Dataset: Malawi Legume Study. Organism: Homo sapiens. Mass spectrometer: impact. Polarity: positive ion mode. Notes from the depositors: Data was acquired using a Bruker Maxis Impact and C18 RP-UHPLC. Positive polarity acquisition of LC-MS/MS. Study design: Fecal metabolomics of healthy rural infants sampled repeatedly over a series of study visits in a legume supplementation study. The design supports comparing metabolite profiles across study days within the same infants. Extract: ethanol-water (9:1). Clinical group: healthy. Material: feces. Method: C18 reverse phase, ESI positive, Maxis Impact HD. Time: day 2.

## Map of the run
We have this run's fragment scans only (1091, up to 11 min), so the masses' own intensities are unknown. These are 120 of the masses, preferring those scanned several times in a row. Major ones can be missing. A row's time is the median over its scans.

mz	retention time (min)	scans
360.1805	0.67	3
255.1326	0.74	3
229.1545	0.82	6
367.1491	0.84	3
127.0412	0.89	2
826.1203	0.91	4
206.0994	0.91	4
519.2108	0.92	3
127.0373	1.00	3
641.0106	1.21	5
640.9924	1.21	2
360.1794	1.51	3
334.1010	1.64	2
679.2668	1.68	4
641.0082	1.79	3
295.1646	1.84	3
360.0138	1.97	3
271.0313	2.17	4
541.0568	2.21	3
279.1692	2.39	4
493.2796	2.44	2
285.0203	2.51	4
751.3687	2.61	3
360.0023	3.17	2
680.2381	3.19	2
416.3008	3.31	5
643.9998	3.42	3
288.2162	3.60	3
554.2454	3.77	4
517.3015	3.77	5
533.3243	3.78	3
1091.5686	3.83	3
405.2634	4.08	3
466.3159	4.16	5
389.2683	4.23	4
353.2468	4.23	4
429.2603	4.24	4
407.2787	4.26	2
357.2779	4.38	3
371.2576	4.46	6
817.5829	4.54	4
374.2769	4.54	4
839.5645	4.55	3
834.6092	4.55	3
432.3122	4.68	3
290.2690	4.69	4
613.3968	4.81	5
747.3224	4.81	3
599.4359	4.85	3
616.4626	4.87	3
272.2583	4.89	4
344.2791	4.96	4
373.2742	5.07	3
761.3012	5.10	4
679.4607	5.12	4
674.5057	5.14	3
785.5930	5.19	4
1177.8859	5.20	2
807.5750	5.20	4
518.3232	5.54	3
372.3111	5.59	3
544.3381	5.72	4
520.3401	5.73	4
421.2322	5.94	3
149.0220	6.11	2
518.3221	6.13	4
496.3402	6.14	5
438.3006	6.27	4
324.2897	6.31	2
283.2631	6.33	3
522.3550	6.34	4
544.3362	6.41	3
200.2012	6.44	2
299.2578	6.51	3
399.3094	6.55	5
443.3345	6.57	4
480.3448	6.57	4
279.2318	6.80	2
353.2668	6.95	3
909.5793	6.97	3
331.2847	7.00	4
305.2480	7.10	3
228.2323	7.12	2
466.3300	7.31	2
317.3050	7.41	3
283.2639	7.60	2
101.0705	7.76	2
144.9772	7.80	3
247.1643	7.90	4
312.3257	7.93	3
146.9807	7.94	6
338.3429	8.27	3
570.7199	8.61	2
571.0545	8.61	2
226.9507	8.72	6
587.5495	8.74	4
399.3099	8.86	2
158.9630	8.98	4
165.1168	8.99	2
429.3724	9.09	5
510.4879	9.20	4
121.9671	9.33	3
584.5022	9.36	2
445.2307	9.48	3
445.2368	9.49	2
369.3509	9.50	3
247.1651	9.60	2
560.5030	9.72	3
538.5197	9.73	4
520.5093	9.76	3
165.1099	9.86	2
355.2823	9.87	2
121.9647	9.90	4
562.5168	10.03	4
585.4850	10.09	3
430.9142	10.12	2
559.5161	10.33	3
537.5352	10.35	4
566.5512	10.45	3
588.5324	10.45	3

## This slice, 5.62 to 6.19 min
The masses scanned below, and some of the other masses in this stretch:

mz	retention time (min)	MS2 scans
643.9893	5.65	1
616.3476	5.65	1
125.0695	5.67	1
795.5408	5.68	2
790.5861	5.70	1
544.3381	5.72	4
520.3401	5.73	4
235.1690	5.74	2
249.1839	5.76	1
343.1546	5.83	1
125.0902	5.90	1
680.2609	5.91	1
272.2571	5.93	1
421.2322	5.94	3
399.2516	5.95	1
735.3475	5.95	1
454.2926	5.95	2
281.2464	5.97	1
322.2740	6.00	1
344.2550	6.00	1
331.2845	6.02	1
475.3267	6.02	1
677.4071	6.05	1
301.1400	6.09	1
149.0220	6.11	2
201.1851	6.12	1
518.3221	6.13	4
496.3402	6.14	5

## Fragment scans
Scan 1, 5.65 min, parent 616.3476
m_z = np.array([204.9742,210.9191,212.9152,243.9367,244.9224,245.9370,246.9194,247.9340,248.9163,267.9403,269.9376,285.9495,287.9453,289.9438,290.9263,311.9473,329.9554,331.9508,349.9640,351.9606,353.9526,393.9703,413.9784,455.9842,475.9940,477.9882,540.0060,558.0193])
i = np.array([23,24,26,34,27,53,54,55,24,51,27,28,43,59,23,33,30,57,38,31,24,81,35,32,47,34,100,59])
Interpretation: Ion formula C27H55NO12P+; adduct and structure open. This scan alone may not settle the call. Some main peaks are unassigned, so the spectrum may be mixed.

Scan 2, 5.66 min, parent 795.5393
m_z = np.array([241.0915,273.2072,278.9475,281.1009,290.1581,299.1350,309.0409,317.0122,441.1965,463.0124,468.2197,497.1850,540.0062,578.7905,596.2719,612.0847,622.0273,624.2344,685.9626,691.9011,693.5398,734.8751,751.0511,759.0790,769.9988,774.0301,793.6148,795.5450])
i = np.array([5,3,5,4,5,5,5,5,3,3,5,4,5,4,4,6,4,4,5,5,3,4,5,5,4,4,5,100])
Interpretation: Ion formula probably C39H80NaO14+. Another ion of the same compound would help confirm this.

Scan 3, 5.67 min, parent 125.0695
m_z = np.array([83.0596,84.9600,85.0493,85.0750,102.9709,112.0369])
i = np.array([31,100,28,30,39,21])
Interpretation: Precursor loses C2H2O to 83.0596. Small ions: 85.0750 C4H9N2+.

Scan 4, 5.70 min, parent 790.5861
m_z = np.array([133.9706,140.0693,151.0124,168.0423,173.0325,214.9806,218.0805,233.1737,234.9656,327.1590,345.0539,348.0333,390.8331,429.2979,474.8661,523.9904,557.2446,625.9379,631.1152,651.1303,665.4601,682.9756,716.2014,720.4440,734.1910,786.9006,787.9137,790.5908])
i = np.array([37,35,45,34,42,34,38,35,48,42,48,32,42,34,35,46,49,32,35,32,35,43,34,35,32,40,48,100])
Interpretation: Ion formula probably C39H84NO14+. Another ion of the same compound would help confirm this. Some main peaks are unassigned, so the spectrum may be mixed.

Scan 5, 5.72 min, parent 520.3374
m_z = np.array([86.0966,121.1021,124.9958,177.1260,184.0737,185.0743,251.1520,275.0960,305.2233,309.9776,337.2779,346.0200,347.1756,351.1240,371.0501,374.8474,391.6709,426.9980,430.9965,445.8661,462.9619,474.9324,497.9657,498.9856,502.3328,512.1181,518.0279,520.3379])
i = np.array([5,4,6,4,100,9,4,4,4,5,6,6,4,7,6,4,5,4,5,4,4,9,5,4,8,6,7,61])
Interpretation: Tentatively the lipid LPC 18:2 (C26H50NO7P, [M+H]+).

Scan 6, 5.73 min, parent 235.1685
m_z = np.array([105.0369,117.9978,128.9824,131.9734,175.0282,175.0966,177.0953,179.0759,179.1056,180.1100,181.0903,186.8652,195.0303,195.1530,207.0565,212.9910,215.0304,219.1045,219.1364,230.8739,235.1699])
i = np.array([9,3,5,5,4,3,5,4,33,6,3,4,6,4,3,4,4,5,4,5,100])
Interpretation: Precursor loses C4H8 to 179.1056. Ion formula C15H23O2+; adduct and structure open. This scan alone may not settle the call.

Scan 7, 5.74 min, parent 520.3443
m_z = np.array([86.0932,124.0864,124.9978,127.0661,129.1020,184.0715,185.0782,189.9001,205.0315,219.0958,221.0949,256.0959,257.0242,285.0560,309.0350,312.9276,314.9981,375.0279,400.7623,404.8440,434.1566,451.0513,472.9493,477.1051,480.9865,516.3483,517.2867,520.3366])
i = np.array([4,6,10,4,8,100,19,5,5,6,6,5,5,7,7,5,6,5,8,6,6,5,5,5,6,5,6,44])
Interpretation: Ion formula C26H51NO7P+; adduct and structure open. This scan alone may not settle the call.

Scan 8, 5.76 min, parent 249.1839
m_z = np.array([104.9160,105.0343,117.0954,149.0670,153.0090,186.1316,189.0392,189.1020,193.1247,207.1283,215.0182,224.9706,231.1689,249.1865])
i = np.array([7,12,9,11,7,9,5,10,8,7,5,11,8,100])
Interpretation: Ion formula probably C16H25O2+. This scan alone may not settle the call.

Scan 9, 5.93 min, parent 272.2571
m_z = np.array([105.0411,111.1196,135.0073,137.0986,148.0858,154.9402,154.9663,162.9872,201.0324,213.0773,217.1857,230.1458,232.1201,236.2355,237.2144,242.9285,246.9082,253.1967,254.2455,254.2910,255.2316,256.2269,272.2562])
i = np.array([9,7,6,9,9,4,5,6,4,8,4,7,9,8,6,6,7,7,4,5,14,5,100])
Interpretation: Precursor loses NH3 to 255.2316, H2O to 254.2455, 2 H2O to 236.2355. Ion formula probably C16H34NO2+.

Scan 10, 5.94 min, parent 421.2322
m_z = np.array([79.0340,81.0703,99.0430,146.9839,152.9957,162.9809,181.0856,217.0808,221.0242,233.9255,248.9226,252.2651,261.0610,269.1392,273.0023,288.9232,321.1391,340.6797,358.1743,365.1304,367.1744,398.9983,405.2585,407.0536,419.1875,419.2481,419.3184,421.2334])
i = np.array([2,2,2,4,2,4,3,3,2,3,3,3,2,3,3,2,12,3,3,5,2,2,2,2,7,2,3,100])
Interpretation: Ion formula probably C18H39NaO7P+.

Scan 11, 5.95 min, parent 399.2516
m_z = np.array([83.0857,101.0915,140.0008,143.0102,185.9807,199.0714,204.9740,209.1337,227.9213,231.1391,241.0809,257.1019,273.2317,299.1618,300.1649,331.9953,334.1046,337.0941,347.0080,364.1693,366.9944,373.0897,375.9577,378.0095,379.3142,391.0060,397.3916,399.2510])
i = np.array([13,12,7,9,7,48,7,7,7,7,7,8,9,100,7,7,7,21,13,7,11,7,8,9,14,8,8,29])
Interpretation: [M+H]+ of C18H39O7P; probably Tri(butoxyethyl)phosphate, CCCCOCCOP(=O)(OCCOCCCC)OCCOCCCC or a near isomer.

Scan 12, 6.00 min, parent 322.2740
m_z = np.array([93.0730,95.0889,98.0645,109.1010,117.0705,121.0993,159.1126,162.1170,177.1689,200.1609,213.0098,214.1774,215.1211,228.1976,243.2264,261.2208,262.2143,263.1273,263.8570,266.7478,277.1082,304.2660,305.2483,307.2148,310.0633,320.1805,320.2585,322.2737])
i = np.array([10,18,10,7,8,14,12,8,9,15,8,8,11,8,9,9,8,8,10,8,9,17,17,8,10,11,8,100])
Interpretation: Precursor loses NH3 to 305.2483. Ion formula C20H36NO2+; adduct and structure open.

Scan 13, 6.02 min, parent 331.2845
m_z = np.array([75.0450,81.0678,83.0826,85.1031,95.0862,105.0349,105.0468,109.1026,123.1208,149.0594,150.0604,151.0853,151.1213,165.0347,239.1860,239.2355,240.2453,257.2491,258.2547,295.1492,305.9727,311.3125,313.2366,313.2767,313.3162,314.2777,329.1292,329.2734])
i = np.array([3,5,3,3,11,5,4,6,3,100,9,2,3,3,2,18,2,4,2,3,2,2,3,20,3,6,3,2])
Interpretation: Ion formula C19H39O4+; adduct and structure open. This scan alone may not settle the call.

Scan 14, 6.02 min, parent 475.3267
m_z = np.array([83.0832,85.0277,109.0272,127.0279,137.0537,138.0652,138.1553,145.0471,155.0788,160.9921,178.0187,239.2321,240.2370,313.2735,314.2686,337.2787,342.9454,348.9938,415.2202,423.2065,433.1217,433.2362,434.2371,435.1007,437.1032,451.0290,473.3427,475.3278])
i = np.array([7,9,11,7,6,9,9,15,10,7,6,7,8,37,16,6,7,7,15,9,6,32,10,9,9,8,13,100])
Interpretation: Precursor loses C6H10O5 to 313.2735. Ion formula probably C25H47O8+. This scan alone may not settle the call.

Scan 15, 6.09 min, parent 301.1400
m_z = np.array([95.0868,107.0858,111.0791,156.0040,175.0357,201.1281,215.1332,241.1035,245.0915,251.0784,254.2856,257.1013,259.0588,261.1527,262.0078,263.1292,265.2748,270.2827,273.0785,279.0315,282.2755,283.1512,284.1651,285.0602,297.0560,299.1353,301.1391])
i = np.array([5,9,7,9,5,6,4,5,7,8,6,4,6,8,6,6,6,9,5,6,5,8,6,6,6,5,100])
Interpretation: Ion formula probably C16H22NaO4+. This scan alone may not settle the call.

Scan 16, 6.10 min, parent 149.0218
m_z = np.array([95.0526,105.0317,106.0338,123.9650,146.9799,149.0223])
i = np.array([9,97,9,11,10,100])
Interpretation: Precursor loses CO2 to 105.0317. Ion formula probably C6H6NaO3+. This scan alone may not settle the call.
Structure candidates for C6H6O3 [M+Na]+, most likely first: Methyl 2-furoate, COC(=O)c1ccco1: 0.22; other: 0.78

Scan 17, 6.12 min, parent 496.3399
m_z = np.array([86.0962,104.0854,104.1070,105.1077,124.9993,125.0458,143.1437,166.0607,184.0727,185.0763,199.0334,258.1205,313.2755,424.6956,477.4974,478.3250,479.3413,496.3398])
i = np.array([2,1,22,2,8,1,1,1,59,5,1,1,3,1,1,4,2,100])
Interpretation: lysophosphatidylcholine; LPC 16:0; C24H50NO7P; [M+H]+. The spectrum gives chain length, not branching or attachment site.

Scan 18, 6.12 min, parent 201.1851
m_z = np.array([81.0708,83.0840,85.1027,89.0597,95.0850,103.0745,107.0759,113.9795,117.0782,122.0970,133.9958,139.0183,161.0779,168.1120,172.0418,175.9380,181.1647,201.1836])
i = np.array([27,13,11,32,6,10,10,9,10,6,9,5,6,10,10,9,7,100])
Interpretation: Ion formula C12H25O2+; adduct and structure open.

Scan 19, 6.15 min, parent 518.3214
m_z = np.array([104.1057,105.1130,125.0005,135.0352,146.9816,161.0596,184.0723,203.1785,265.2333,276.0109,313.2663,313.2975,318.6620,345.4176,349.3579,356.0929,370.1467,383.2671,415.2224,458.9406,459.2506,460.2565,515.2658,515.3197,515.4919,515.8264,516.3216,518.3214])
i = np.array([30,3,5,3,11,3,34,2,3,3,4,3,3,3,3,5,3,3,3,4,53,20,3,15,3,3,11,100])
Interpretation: Appears at about the same time as scan 17, and the two masses fit one molecule, C24H50NO7P, as [M+H]+ there and [M+Na]+ here. Precursor loses C3H9N to 459.2506. Likely the lipid LPC 16:0 (C24H50NO7P, [M+Na]+).

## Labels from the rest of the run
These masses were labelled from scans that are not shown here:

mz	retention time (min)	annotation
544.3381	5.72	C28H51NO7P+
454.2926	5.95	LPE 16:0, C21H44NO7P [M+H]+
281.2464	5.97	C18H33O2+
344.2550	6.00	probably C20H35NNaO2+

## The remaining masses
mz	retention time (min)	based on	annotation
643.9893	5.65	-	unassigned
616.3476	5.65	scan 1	probably C27H55NO12P+ (the spectrum may be mixed)
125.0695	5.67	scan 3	unassigned
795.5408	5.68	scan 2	tentatively C39H80NaO14+
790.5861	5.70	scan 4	tentatively C39H84NO14+ (the spectrum may be mixed)
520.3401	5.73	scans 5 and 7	tentatively LPC 18:2, C26H50NO7P [M+H]+
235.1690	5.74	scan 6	probably C15H23O2+
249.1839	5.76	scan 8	tentatively C16H25O2+
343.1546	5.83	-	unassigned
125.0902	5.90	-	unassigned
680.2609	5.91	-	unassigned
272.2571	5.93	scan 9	tentatively C16H34NO2+
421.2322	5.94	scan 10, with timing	probably [M+Na]+ of the molecule that gives 399.2516 (likely Tri(butoxyethyl)phosphate or an isomer), usually a lab contaminant
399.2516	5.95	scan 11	likely Tri(butoxyethyl)phosphate or an isomer, C18H39O7P [M+H]+, usually a lab contaminant
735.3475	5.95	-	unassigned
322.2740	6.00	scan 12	probably C20H36NO2+
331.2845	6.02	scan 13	probably C19H39O4+
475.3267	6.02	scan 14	tentatively C25H47O8+
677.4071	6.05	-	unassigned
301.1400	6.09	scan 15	tentatively C16H22NaO4+
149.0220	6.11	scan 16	tentatively C6H6NaO3+
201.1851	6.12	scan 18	probably C12H25O2+
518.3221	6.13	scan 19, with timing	probably [M+Na]+ of the molecule that gives 496.3402 (LPC 16:0)
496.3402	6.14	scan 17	LPC 16:0, C24H50NO7P [M+H]+

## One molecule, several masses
- At 5.95 min, 2 masses probably come from one molecule, likely Tri(butoxyethyl)phosphate or an isomer (C18H39O7P), usually a lab contaminant: 399.2516 [M+H]+ and 421.2322 [M+Na]+.
- At 6.14 min, 2 masses probably come from one molecule, LPC 16:0 (C24H50NO7P): 496.3402 [M+H]+ and 518.3221 [M+Na]+.